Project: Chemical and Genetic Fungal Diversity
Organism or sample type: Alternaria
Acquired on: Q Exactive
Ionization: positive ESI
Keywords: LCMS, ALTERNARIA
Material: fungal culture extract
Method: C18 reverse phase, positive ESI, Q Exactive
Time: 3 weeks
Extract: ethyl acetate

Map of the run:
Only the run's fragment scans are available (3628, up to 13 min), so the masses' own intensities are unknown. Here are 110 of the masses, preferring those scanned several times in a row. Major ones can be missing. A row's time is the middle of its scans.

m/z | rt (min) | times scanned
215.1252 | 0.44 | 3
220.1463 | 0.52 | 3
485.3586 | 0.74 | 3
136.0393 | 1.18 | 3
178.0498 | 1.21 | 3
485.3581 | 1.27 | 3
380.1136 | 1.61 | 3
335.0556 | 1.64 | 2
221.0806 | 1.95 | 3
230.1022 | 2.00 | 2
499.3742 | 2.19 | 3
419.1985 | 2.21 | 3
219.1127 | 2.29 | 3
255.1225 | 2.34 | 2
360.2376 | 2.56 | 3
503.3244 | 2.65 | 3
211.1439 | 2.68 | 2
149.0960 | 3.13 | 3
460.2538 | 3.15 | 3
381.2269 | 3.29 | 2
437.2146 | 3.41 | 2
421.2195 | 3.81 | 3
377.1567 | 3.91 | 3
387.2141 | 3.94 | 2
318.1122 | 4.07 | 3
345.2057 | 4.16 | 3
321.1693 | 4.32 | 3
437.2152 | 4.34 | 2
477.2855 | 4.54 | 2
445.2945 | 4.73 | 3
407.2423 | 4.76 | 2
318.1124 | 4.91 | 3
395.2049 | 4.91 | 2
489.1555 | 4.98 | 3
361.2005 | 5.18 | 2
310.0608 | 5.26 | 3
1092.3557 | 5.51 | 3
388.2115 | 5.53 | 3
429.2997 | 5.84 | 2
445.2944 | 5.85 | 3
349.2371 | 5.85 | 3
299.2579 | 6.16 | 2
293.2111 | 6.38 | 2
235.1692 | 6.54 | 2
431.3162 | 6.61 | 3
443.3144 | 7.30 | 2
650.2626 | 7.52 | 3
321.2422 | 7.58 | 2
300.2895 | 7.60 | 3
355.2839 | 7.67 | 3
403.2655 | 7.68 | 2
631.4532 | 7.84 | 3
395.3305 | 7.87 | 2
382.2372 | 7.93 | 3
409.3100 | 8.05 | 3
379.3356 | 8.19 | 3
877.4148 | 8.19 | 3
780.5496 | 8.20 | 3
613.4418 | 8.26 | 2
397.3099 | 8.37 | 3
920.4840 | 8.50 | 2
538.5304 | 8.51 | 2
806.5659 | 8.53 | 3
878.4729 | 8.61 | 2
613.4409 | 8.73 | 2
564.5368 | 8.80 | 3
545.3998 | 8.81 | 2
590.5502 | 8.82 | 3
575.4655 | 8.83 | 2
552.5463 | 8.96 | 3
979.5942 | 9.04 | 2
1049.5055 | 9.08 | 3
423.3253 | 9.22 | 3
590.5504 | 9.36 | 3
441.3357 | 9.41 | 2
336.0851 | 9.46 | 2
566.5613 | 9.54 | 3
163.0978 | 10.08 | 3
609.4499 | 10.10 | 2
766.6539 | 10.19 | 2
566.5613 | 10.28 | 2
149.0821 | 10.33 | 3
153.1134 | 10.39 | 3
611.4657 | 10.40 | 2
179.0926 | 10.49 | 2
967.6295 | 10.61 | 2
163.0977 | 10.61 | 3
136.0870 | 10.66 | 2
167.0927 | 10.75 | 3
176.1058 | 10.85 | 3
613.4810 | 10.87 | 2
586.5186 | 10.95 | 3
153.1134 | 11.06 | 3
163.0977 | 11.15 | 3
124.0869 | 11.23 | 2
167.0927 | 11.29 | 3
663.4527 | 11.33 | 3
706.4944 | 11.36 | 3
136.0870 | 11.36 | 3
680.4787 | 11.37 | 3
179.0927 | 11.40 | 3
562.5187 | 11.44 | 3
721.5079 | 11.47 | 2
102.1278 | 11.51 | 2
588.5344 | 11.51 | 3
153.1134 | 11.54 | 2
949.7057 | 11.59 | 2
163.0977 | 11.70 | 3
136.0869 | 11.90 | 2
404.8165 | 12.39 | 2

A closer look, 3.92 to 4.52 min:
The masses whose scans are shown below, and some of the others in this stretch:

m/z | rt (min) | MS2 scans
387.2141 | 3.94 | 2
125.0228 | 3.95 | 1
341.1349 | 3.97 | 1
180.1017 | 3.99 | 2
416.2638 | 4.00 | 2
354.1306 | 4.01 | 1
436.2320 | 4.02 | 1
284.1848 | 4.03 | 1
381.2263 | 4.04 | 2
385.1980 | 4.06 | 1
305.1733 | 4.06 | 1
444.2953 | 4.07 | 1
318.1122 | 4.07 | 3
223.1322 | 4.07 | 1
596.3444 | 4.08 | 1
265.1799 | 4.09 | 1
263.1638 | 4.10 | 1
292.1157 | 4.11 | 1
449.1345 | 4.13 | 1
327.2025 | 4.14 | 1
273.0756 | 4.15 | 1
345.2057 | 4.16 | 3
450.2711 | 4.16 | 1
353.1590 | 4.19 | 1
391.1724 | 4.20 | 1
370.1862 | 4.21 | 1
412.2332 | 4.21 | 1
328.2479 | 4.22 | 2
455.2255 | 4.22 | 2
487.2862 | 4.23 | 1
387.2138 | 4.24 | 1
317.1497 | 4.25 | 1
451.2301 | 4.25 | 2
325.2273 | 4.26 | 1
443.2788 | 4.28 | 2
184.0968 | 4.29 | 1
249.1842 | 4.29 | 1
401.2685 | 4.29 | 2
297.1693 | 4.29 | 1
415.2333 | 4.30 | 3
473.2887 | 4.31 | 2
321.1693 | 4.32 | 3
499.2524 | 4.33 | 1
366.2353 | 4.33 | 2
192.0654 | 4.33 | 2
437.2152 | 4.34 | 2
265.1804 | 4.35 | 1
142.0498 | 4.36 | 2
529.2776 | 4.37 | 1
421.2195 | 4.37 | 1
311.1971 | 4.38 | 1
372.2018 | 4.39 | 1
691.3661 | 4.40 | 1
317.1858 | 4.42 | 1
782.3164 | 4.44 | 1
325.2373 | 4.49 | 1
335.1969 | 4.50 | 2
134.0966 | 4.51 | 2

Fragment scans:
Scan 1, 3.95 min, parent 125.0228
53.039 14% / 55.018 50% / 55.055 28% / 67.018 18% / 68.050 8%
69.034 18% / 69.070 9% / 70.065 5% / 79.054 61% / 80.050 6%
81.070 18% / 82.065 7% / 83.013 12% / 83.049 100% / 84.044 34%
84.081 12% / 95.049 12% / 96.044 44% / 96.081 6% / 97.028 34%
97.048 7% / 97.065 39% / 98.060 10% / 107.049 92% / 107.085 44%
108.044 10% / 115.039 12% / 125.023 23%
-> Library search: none. No formula scored well. Neutral losses: CO to 97.028, C2H2O to 83.013. Fragments with one fitting formula: 97.028 C5H5O2+, 83.013 C4H3O2+, 69.034 C4H5O+, 67.018 C4H3O+, 55.018 C3H3O+, 53.039 C4H5+.

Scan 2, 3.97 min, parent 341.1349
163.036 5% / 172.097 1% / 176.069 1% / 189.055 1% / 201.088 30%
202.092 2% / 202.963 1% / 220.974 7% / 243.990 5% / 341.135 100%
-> Ion formula probably C18H22NaO5+. Another ion of the same compound would help confirm this. Confidence 0.75.
Peak formulas, by exact mass:
- m/z 163.036 C7H8NaO3+ (C11H14O2 lost)
- m/z 201.088 C11H14NaO2+ (C7H8O3 lost)
- m/z 341.135 C18H22NaO5+ precursor

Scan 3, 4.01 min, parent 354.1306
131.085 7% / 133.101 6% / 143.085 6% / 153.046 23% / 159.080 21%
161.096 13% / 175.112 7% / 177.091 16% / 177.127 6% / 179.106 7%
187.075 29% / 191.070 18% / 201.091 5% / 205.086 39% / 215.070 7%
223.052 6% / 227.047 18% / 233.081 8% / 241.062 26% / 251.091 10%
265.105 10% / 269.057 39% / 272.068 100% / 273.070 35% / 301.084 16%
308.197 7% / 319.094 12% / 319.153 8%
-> Ion formula probably C14H25ClNO7+. Confidence 0.79.
Peak formulas, by exact mass:
- m/z 131.085 C10H11+
- m/z 133.101 C10H13+
- m/z 143.085 C11H11+
- m/z 153.046 C9H10Cl+
- m/z 159.080 C11H11O+
- m/z 161.096 C11H13O+
- m/z 175.112 C12H15O+
- m/z 177.091 C11H13O2+
- m/z 177.127 C12H17O+
- m/z 179.106 C11H15O2+
- m/z 187.075 C12H11O2+
- m/z 191.070 C11H11O3+
- m/z 201.091 C13H13O2+
- m/z 205.086 C12H13O3+
- m/z 223.052 C12H12ClO2+
- m/z 227.047 C11H12ClO3+
- m/z 241.062 C12H14ClO3+
- m/z 269.057 C13H14ClO4+
- m/z 272.068 C12H15ClNO4+
- m/z 301.084 C14H18ClO5+ (2 H2O + NH3 lost)
- m/z 319.094 C14H20ClO6+ (H2O + NH3 lost)

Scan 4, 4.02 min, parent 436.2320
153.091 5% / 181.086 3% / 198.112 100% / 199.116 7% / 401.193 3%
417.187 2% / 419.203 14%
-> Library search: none. Formula candidates: C23H34NO7+, score 0.69. If right, neutral C23H30O7, [M+NH4]+. Under C23H34NO7+: peaks explained: 198.112 C10H16NO3+, 153.091 C9H13O2+.

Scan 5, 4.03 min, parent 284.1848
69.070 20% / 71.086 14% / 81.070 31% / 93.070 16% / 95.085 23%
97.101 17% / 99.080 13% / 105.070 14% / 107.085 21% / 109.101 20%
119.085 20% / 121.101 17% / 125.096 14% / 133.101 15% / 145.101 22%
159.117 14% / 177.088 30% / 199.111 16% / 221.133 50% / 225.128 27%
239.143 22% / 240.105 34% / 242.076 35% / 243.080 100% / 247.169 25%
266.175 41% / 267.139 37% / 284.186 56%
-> Ion formula C15H26NO4+; adduct and structure open. Confidence 0.93.
Peak formulas, by exact mass:
- m/z 69.070 C5H9+
- m/z 71.086 C5H11+
- m/z 81.070 C6H9+
- m/z 93.070 C7H9+ (C8H17NO4 lost)
- m/z 95.085 C7H11+ (C8H15NO4 lost)
- m/z 97.101 C7H13+ (C8H13NO4 lost)
- m/z 99.080 C6H11O+ (C9H15NO3 lost)
- m/z 105.070 C8H9+ (C7H17NO4 lost)
- m/z 107.085 C8H11+ (C7H15NO4 lost)
- m/z 109.101 C8H13+ (C7H13NO4 lost)
- m/z 119.085 C9H11+ (C6H15NO4 lost)
- m/z 125.096 C8H13O+ (C7H13NO3 lost)
- m/z 133.101 C10H13+ (C5H13NO4 lost)
- m/z 145.101 C11H13+
- m/z 159.117 C12H15+
- m/z 199.111 C14H15O+
- m/z 266.175 C15H24NO3+ (H2O lost)
- m/z 284.186 C15H26NO4+ precursor

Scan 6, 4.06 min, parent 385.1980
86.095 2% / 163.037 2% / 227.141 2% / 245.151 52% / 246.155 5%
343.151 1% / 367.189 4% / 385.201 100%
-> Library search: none. Formula candidates: C21H30NaO5+, score 0.15.

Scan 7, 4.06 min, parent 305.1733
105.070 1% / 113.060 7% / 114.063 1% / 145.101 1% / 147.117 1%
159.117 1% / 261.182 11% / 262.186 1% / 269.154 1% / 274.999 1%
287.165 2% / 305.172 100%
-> Ion formula probably C16H26NaO4+. Confidence 0.68.
Peak formulas, by exact mass:
- m/z 105.070 C8H9+
- m/z 113.060 C6H9O2+ (C10H17NaO2 lost)
- m/z 145.101 C11H13+
- m/z 147.117 C11H15+ (C5H11NaO4 lost)
- m/z 159.117 C12H15+
- m/z 261.182 C15H26NaO2+ (CO2 lost)
- m/z 305.172 C16H26NaO4+ precursor

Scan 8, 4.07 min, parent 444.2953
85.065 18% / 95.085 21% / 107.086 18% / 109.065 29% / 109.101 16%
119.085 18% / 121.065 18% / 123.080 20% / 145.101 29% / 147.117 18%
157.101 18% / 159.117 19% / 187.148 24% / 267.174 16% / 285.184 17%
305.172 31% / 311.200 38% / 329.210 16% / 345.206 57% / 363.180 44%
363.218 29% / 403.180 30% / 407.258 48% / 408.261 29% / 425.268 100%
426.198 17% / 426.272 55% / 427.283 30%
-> Ion formula probably C23H42NO7+. Another ion of the same compound would help confirm this. Confidence 0.52.
Peak formulas, by exact mass:
- m/z 85.065 C5H9O+
- m/z 95.085 C7H11+
- m/z 107.086 C8H11+
- m/z 109.065 C7H9O+
- m/z 109.101 C8H13+
- m/z 119.085 C9H11+
- m/z 121.065 C8H9O+
- m/z 123.080 C8H11O+
- m/z 145.101 C11H13+
- m/z 147.117 C11H15+
- m/z 157.101 C12H13+
- m/z 159.117 C12H15+
- m/z 187.148 C14H19+
- m/z 311.200 C21H27O2+
- m/z 329.210 C21H29O3+
- m/z 345.206 C21H29O4+

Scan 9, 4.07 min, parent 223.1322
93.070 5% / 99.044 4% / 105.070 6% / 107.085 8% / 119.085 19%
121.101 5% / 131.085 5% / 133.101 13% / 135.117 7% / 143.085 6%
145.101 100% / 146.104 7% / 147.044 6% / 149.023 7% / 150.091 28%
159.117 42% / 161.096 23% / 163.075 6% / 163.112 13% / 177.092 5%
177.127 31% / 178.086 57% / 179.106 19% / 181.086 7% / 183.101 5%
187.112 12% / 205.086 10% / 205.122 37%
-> Likely formula C13H18O3 ([M+H]+, ion C13H19O3+). Confidence 0.80.
Peak formulas, by exact mass:
- m/z 93.070 C7H9+ (C6H10O3 lost)
- m/z 99.044 C5H7O2+ (C8H12O lost)
- m/z 105.070 C8H9+ (C5H10O3 lost)
- m/z 107.085 C8H11+ (C5H8O3 lost)
- m/z 119.085 C9H11+ (C4H8O3 lost)
- m/z 131.085 C10H11+ (C3H8O3 lost)
- m/z 133.101 C10H13+ (C3H6O3 lost)
- m/z 135.117 C10H15+ (C3H4O3 lost)
- m/z 143.085 C11H11+
- m/z 145.101 C11H13+ (C2H6O3 lost)
- m/z 159.117 C12H15+ (CH2O2 + H2O lost)
- m/z 161.096 C11H13O+ (C2H6O2 lost)
- m/z 163.075 C10H11O2+ (C3H8O lost)
- m/z 163.112 C11H15O+ (C2H4O2 lost)
- m/z 177.092 C11H13O2+ (C2H6O lost)
- m/z 177.127 C12H17O+ (CH2O2 lost)
- m/z 179.106 C11H15O2+ (C2H4O lost)
- m/z 181.086 C10H13O3+ (C3H6 lost)
- m/z 183.101 C10H15O3+ (C3H4 lost)
- m/z 187.112 C13H15O+ (2 H2O lost)
- m/z 205.122 C13H17O2+ (H2O lost)

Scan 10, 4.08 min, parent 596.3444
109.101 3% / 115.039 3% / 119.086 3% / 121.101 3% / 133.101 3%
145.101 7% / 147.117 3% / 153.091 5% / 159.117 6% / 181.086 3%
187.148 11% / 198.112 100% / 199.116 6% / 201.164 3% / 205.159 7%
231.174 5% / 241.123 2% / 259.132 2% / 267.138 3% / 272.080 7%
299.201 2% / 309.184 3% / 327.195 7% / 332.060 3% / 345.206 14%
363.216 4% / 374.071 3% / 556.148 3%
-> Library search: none. Formula candidates: C31H50NO10+, score 0.18. Fragments with one fitting formula: 159.117 C12H15+, 145.101 C11H13+.

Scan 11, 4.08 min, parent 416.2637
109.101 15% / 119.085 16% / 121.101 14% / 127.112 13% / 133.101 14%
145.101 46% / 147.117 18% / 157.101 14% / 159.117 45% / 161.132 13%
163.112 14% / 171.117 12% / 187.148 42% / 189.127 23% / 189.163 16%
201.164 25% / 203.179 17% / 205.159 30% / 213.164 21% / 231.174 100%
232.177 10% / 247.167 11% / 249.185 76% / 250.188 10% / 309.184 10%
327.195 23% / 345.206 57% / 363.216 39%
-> Likely formula C21H34O7 ([M+NH4]+, ion C21H38NO7+). Confidence 0.91.
Peak formulas, by exact mass:
- m/z 109.101 C8H13+
- m/z 119.085 C9H11+
- m/z 127.112 C8H15O+
- m/z 133.101 C10H13+
- m/z 145.101 C11H13+
- m/z 147.117 C11H15+
- m/z 157.101 C12H13+
- m/z 159.117 C12H15+
- m/z 161.132 C12H17+
- m/z 163.112 C11H15O+
- m/z 171.117 C13H15+
- m/z 187.148 C14H19+
- m/z 189.127 C13H17O+
- m/z 189.163 C14H21+
- m/z 201.164 C15H21+
- m/z 203.179 C15H23+
- m/z 205.159 C14H21O+
- m/z 213.164 C16H21+
- m/z 249.185 C16H25O2+ (C5H13NO5 lost)
- m/z 327.195 C21H27O3+
- m/z 345.206 C21H29O4+
- m/z 363.216 C21H31O5+ (2 H2O + NH3 lost)

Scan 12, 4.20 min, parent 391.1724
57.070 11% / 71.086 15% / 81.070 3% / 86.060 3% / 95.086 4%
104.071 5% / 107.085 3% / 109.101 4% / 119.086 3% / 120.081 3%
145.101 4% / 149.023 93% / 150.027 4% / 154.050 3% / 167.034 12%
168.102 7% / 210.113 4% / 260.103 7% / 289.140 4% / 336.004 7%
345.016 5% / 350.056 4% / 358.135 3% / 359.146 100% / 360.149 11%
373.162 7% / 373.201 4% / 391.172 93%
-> Likely formula C19H28O7 ([M+Na]+, ion C19H28NaO7+). Confidence 0.96.
Peak formulas, by exact mass:
- m/z 57.070 C4H9+
- m/z 71.086 C5H11+
- m/z 95.086 C7H11+
- m/z 109.101 C8H13+
- m/z 149.023 C8H5O3+
- m/z 167.034 C8H7O4+
- m/z 359.146 C18H24NaO6+ (CH4O lost)
- m/z 373.162 C19H26NaO6+ (H2O lost)
- m/z 391.172 C19H28NaO7+ precursor

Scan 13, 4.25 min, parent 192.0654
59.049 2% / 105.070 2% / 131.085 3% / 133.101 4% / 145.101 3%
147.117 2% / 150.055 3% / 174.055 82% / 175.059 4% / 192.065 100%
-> Ion formula C10H10NO3+; adduct and structure open. Confidence 1.00.
Peak formulas, by exact mass:
- m/z 174.055 C10H8NO2+ (H2O lost)
- m/z 192.065 C10H10NO3+ precursor

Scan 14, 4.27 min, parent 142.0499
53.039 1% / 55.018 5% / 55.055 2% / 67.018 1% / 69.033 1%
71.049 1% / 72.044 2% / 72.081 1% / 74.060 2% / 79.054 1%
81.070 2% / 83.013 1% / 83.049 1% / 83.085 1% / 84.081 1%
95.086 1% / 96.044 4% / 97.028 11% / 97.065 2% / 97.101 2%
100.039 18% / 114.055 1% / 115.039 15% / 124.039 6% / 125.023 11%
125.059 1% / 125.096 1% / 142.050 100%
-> Ion formula C6H8NO3+; adduct and structure open. Confidence 0.99.
Peak formulas, by exact mass:
- m/z 53.039 C4H5+ (C2H3NO3 lost)
- m/z 55.018 C3H3O+ (C3H5NO2 lost)
- m/z 55.055 C4H7+ (C2HNO3 lost)
- m/z 67.018 C4H3O+ (C2H5NO2 lost)
- m/z 69.033 C4H5O+ (C2H3NO2 lost)
- m/z 71.049 C4H7O+ (C2HNO2 lost)
- m/z 72.044 C3H6NO+ (C3H2O2 lost)
- m/z 83.013 C4H3O2+ (C2H5NO lost)
- m/z 83.049 C5H7O+ (CHNO2 lost)
- m/z 96.044 C5H6NO+ (CH2O2 lost)
- m/z 97.028 C5H5O2+ (CH3NO lost)
- m/z 100.039 C4H6NO2+ (C2H2O lost)
- m/z 114.055 C5H8NO2+ (CO lost)
- m/z 115.039 C5H7O3+ (HCN lost)
- m/z 124.039 C6H6NO2+ (H2O lost)
- m/z 125.023 C6H5O3+ (NH3 lost)
- m/z 142.050 C6H8NO3+ precursor

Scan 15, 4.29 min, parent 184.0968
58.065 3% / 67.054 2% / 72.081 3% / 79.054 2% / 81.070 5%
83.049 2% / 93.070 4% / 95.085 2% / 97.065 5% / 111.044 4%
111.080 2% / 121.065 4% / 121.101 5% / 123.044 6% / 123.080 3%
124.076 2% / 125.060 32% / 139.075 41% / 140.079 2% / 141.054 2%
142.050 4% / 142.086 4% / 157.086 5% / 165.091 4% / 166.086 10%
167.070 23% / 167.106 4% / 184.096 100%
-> Likely formula C9H13NO3 ([M+H]+, ion C9H14NO3+). Confidence 0.93.
Ranked candidates for C9H13NO3 [M+H]+:
- 3-Aipta, CC(=O)C1=C(O)C(C(C)C)NC1=O (0.20)
- none of these (0.80)
Peak formulas, by exact mass:
- m/z 58.065 C3H8N+ (C6H6O3 lost)
- m/z 67.054 C5H7+ (C4H7NO3 lost)
- m/z 72.081 C4H10N+ (C5H4O3 lost)
- m/z 79.054 C6H7+ (C3H7NO3 lost)
- m/z 81.070 C6H9+ (C3H5NO3 lost)
- m/z 83.049 C5H7O+ (C4H7NO2 lost)
- m/z 93.070 C7H9+ (C2H5NO3 lost)
- m/z 95.085 C7H11+ (C2H3NO3 lost)
- m/z 97.065 C6H9O+ (C3H5NO2 lost)
- m/z 111.044 C6H7O2+ (C3H7NO lost)
- m/z 111.080 C7H11O+ (C2H3NO2 lost)
- m/z 121.065 C8H9O+ (CH5NO2 lost)
- m/z 123.044 C7H7O2+ (C2H7NO lost)
- m/z 123.080 C8H11O+ (CH3NO2 lost)
- m/z 124.076 C7H10NO+ (C2H4O2 lost)
- m/z 125.060 C7H9O2+ (C2H5NO lost)
- m/z 139.075 C8H11O2+ (CH3NO lost)
- m/z 141.054 C7H9O3+ (C2H5N lost)
- m/z 142.050 C6H8NO3+ (C3H6 lost)
- m/z 142.086 C7H12NO2+ (C2H2O lost)
- m/z 157.086 C8H13O3+ (HCN lost)
- m/z 166.086 C9H12NO2+ (H2O lost)
- m/z 167.070 C9H11O3+ (NH3 lost)
- m/z 184.096 C9H14NO3+ precursor

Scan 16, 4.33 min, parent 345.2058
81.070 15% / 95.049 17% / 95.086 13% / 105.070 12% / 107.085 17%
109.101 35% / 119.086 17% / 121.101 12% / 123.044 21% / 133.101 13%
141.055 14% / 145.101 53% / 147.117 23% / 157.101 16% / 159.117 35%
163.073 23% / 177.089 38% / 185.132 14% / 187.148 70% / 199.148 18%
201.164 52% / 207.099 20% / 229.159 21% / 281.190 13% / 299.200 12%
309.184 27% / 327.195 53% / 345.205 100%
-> Ion formula C21H29O4+; adduct and structure open. Confidence 1.00.
Peak formulas, by exact mass:
- m/z 81.070 C6H9+
- m/z 95.049 C6H7O+
- m/z 95.086 C7H11+
- m/z 105.070 C8H9+
- m/z 107.085 C8H11+
- m/z 109.101 C8H13+
- m/z 119.086 C9H11+
- m/z 123.044 C7H7O2+
- m/z 133.101 C10H13+
- m/z 141.055 C7H9O3+
- m/z 145.101 C11H13+
- m/z 147.117 C11H15+ (C10H14O4 lost)
- m/z 157.101 C12H13+ (C9H16O4 lost)
- m/z 159.117 C12H15+ (C9H14O4 lost)
- m/z 185.132 C14H17+ (C7H12O4 lost)
- m/z 187.148 C14H19+ (C7H10O4 lost)
- m/z 199.148 C15H19+ (C6H10O4 lost)
- m/z 201.164 C15H21+ (C6H8O4 lost)
- m/z 229.159 C16H21O+ (C5H8O3 lost)
- m/z 281.190 C20H25O+ (CH2O2 + H2O lost)
- m/z 299.200 C20H27O2+ (CH2O2 lost)
- m/z 309.184 C21H25O2+ (2 H2O lost)
- m/z 327.195 C21H27O3+ (H2O lost)
- m/z 345.205 C21H29O4+ precursor

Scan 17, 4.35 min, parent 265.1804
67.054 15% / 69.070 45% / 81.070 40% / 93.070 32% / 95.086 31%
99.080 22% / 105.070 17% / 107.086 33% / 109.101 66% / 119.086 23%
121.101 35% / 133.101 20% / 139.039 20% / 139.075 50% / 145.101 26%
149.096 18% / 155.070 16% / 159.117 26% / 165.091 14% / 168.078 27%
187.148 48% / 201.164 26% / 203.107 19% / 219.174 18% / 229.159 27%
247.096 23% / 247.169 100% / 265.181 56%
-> Ion formula C16H25O3+; adduct and structure open. Confidence 1.00.
Peak formulas, by exact mass:
- m/z 67.054 C5H7+ (C11H18O3 lost)
- m/z 69.070 C5H9+ (C11H16O3 lost)
- m/z 81.070 C6H9+ (C10H16O3 lost)
- m/z 93.070 C7H9+ (C9H16O3 lost)
- m/z 95.086 C7H11+ (C9H14O3 lost)
- m/z 99.080 C6H11O+ (C10H14O2 lost)
- m/z 105.070 C8H9+ (C8H16O3 lost)
- m/z 107.086 C8H11+ (C8H14O3 lost)
- m/z 109.101 C8H13+ (C8H12O3 lost)
- m/z 119.086 C9H11+ (C7H14O3 lost)
- m/z 133.101 C10H13+ (C6H12O3 lost)
- m/z 139.039 C7H7O3+ (C9H18 lost)
- m/z 139.075 C8H11O2+ (C8H14O lost)
- m/z 145.101 C11H13+ (C5H12O3 lost)
- m/z 149.096 C10H13O+ (C6H12O2 lost)
- m/z 155.070 C8H11O3+ (C8H14 lost)
- m/z 159.117 C12H15+ (C4H10O3 lost)
- m/z 165.091 C10H13O2+ (C6H12O lost)
- m/z 168.078 C9H12O3+•
- m/z 187.148 C14H19+ (C2H6O3 lost)
- m/z 201.164 C15H21+ (CH2O2 + H2O lost)
- m/z 203.107 C13H15O2+
- m/z 219.174 C15H23O+ (CH2O2 lost)
- m/z 229.159 C16H21O+ (2 H2O lost)
- m/z 247.169 C16H23O2+ (H2O lost)
- m/z 265.181 C16H25O3+ precursor

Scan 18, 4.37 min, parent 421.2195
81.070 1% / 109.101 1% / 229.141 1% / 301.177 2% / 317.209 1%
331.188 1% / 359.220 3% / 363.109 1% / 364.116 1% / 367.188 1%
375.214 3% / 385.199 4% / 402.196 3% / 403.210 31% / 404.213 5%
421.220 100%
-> Likely formula C21H34O7 ([M+Na]+, ion C21H34NaO7+). Confidence 0.97.
Peak formulas, by exact mass:
- m/z 301.177 C17H26NaO3+ (C4H8O4 lost)
- m/z 331.188 C18H28NaO4+ (C3H6O3 lost)
- m/z 359.220 C20H32NaO4+ (CH2O3 lost)
- m/z 375.214 C20H32NaO5+ (CH2O2 lost)
- m/z 403.210 C21H32NaO6+ (H2O lost)
- m/z 421.220 C21H34NaO7+ precursor

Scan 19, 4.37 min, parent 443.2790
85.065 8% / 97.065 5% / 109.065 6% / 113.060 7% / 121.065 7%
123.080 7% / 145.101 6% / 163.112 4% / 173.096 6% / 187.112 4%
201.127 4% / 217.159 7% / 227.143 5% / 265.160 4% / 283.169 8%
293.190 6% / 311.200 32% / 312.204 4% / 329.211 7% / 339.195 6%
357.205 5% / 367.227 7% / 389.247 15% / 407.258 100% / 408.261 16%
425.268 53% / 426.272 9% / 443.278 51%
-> Ion formula C27H39O5+; adduct and structure open. Confidence 1.00.
Peak formulas, by exact mass:
- m/z 85.065 C5H9O+
- m/z 97.065 C6H9O+
- m/z 109.065 C7H9O+
- m/z 113.060 C6H9O2+
- m/z 121.065 C8H9O+
- m/z 123.080 C8H11O+
- m/z 145.101 C11H13+
- m/z 163.112 C11H15O+
- m/z 173.096 C12H13O+
- m/z 201.127 C14H17O+
- m/z 217.159 C15H21O+
- m/z 227.143 C16H19O+
- m/z 283.169 C19H23O2+ (C8H16O3 lost)
- m/z 293.190 C21H25O+ (C6H14O4 lost)
- m/z 311.200 C21H27O2+ (C6H12O3 lost)
- m/z 329.211 C21H29O3+ (C6H10O2 lost)
- m/z 339.195 C22H27O3+ (C5H12O2 lost)
- m/z 357.205 C22H29O4+ (C5H10O lost)
- m/z 367.227 C24H31O3+ (C3H8O2 lost)
- m/z 389.247 C27H33O2+ (3 H2O lost)
- m/z 407.258 C27H35O3+ (2 H2O lost)
- m/z 425.268 C27H37O4+ (H2O lost)
- m/z 443.278 C27H39O5+ precursor

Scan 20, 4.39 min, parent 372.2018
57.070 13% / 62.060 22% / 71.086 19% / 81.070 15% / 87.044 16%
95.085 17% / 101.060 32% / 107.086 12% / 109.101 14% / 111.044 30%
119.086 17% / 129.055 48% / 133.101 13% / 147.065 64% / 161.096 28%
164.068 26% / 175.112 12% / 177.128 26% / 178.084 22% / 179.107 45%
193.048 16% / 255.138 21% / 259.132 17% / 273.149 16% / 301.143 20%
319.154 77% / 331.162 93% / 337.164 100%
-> Ion formula C18H30NO7+; adduct and structure open. Confidence 0.99.
Peak formulas, by exact mass:
- m/z 57.070 C4H9+
- m/z 71.086 C5H11+
- m/z 81.070 C6H9+
- m/z 87.044 C4H7O2+
- m/z 95.085 C7H11+
- m/z 101.060 C5H9O2+
- m/z 107.086 C8H11+
- m/z 109.101 C8H13+
- m/z 111.044 C6H7O2+
- m/z 119.086 C9H11+
- m/z 129.055 C6H9O3+
- m/z 133.101 C10H13+
- m/z 147.065 C6H11O4+
- m/z 161.096 C11H13O+
- m/z 175.112 C12H15O+ (C6H15NO6 lost)
- m/z 177.128 C12H17O+ (C6H13NO6 lost)
- m/z 179.107 C11H15O2+ (C7H15NO5 lost)
- m/z 255.138 C17H19O2+
- m/z 259.132 C16H19O3+
- m/z 273.149 C17H21O3+
- m/z 301.143 C18H21O4+
- m/z 319.154 C18H23O5+ (2 H2O + NH3 lost)
- m/z 331.162 C15H25NO7+•
- m/z 337.164 C18H25O6+ (H2O + NH3 lost)

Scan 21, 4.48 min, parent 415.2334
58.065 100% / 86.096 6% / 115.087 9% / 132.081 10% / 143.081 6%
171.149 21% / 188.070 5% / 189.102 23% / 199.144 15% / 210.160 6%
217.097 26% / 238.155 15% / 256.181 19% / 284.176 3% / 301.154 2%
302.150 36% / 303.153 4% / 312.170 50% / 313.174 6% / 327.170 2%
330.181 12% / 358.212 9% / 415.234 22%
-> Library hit: Tentoxin; C22H30N4O4; [M+H]+; CC(C)CC1NC(=O)C(C)N(C)C(=O)CNC(=O)C(=Cc2ccccc2)N(C)C1=O. A positional isomer or stereoisomer could give the same spectrum. Compound class: Carboxylic acids and derivatives.
Peak formulas, by exact mass:
- m/z 58.065 C3H8N+
- m/z 86.096 C5H12N+
- m/z 115.087 C5H11N2O+
- m/z 132.081 C9H10N+
- m/z 143.081 C6H11N2O2+
- m/z 171.149 C9H19N2O+
- m/z 188.070 C11H10NO2+
- m/z 189.102 C11H13N2O+
- m/z 199.144 C10H19N2O2+
- m/z 210.160 C11H20N3O+
- m/z 217.097 C12H13N2O2+ (C10H18N2O2 lost)
- m/z 238.155 C12H20N3O2+ (C10H11NO2 lost)
- m/z 256.181 C16H22N3+ (C6H9NO4 lost)
- m/z 284.176 C17H22N3O+ (C5H9NO3 lost)
- m/z 301.154 C17H21N2O3+ (C5H10N2O lost)
- m/z 302.150 C16H20N3O3+ (C6H11NO lost)
- m/z 312.170 C18H22N3O2+ (C4H9NO2 lost)
- m/z 327.170 C19H23N2O3+ (C3H8N2O lost)
- m/z 330.181 C18H24N3O3+ (C4H7NO lost)
- m/z 358.212 C20H28N3O3+ (C2H3NO lost)
- m/z 415.234 C22H31N4O4+ precursor

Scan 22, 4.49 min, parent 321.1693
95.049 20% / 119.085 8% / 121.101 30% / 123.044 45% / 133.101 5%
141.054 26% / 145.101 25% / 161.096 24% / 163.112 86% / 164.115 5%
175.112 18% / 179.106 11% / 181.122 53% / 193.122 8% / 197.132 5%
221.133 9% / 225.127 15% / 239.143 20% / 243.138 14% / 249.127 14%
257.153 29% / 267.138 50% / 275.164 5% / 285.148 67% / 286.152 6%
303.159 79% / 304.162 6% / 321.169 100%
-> Ion formula C18H25O5+; adduct and structure open. Confidence 1.00.
Peak formulas, by exact mass:
- m/z 95.049 C6H7O+
- m/z 119.085 C9H11+
- m/z 123.044 C7H7O2+ (C11H18O3 lost)
- m/z 133.101 C10H13+ (C8H12O5 lost)
- m/z 141.054 C7H9O3+ (C11H16O2 lost)
- m/z 145.101 C11H13+ (C7H12O5 lost)
- m/z 161.096 C11H13O+ (C7H12O4 lost)
- m/z 163.112 C11H15O+ (C7H10O4 lost)
- m/z 175.112 C12H15O+ (C6H10O4 lost)
- m/z 179.106 C11H15O2+ (C7H10O3 lost)
- m/z 181.122 C11H17O2+ (C7H8O3 lost)
- m/z 193.122 C12H17O2+ (C6H8O3 lost)
- m/z 197.132 C15H17+ (C3H8O5 lost)
- m/z 221.133 C17H17+
- m/z 225.127 C16H17O+
- m/z 239.143 C17H19O+
- m/z 243.138 C16H19O2+ (C2H6O3 lost)
- m/z 249.127 C18H17O+
- m/z 257.153 C17H21O2+ (CH2O2 + H2O lost)
- m/z 267.138 C18H19O2+ (3 H2O lost)
- m/z 275.164 C17H23O3+ (CH2O2 lost)
- m/z 285.148 C18H21O3+ (2 H2O lost)
- m/z 303.159 C18H23O4+ (H2O lost)
- m/z 321.169 C18H25O5+ precursor

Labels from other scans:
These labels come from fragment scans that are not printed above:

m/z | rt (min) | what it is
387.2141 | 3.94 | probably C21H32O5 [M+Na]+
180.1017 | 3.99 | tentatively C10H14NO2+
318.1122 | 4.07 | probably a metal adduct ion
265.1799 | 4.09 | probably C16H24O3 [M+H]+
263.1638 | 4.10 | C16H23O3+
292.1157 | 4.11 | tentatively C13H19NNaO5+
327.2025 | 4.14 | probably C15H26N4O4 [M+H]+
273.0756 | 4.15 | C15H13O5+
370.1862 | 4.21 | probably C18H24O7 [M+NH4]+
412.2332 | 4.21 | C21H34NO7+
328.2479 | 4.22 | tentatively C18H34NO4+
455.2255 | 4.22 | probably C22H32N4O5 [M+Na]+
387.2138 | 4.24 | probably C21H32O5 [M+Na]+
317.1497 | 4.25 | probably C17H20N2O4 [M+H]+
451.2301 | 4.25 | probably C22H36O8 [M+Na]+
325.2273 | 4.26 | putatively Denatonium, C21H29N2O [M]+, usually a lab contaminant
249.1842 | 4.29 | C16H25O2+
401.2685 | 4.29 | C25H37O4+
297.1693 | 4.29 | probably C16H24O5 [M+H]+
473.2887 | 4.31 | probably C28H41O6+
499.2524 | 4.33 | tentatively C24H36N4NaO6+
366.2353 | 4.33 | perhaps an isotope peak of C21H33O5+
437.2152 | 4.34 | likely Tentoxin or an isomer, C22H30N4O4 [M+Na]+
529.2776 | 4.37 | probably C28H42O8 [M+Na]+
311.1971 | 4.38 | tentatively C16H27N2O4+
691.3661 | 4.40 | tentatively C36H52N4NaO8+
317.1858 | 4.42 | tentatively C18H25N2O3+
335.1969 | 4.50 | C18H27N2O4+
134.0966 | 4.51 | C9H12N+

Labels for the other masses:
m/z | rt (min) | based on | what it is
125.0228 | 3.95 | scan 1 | unknown
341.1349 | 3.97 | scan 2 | tentatively C18H22NaO5+
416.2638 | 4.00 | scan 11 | probably C21H34O7 [M+NH4]+
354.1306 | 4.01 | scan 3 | tentatively C14H25ClNO7+
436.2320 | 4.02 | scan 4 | unknown
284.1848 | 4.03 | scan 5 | C15H26NO4+
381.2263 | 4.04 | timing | probably [M+H-H2O]+ of the molecule that gives 416.2638 (C21H34O7)
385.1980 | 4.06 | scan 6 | unknown
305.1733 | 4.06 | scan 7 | tentatively C16H26NaO4+
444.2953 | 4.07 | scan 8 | tentatively C23H42NO7+
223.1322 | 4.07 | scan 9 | probably C13H18O3 [M+H]+
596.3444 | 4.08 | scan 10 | unknown
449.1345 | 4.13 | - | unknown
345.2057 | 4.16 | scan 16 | C21H29O4+
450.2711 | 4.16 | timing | probably [M+NH4]+ of the molecule that gives 455.2255 (C22H32N4O5)
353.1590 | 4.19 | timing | probably [M+H]+ of the molecule that gives 370.1862 (C18H24O7)
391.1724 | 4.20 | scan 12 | probably C19H28O7 [M+Na]+
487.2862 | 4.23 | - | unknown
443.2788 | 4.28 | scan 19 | C27H39O5+
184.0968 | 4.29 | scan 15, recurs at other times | probably C9H13NO3 [M+H]+ (perhaps background, or a peak's tail)
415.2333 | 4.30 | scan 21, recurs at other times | putatively Tentoxin or an isomer, C22H30N4O4 [M+H]+ (perhaps background, or a peak's tail)
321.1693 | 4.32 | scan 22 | C18H25O5+
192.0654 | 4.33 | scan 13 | C10H10NO3+
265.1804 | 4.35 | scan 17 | C16H25O3+
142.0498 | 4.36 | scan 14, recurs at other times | C6H8NO3+ (perhaps background, or a peak's tail)
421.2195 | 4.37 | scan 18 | probably C21H34O7 [M+Na]+
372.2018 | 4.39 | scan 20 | C18H30NO7+
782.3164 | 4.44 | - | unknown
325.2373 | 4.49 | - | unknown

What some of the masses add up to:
- At 4.00 min, 2 masses probably come from one molecule, C21H34O7: 416.2638 [M+NH4]+ and 381.2263 [M+H-H2O]+.
- At 4.21 min, 2 masses probably come from one molecule, C18H24O7: 370.1862 [M+NH4]+ and 353.1590 [M+H]+.
- At 4.22 min, 2 masses probably come from one molecule, C22H32N4O5: 455.2255 [M+Na]+ and 450.2711 [M+NH4]+.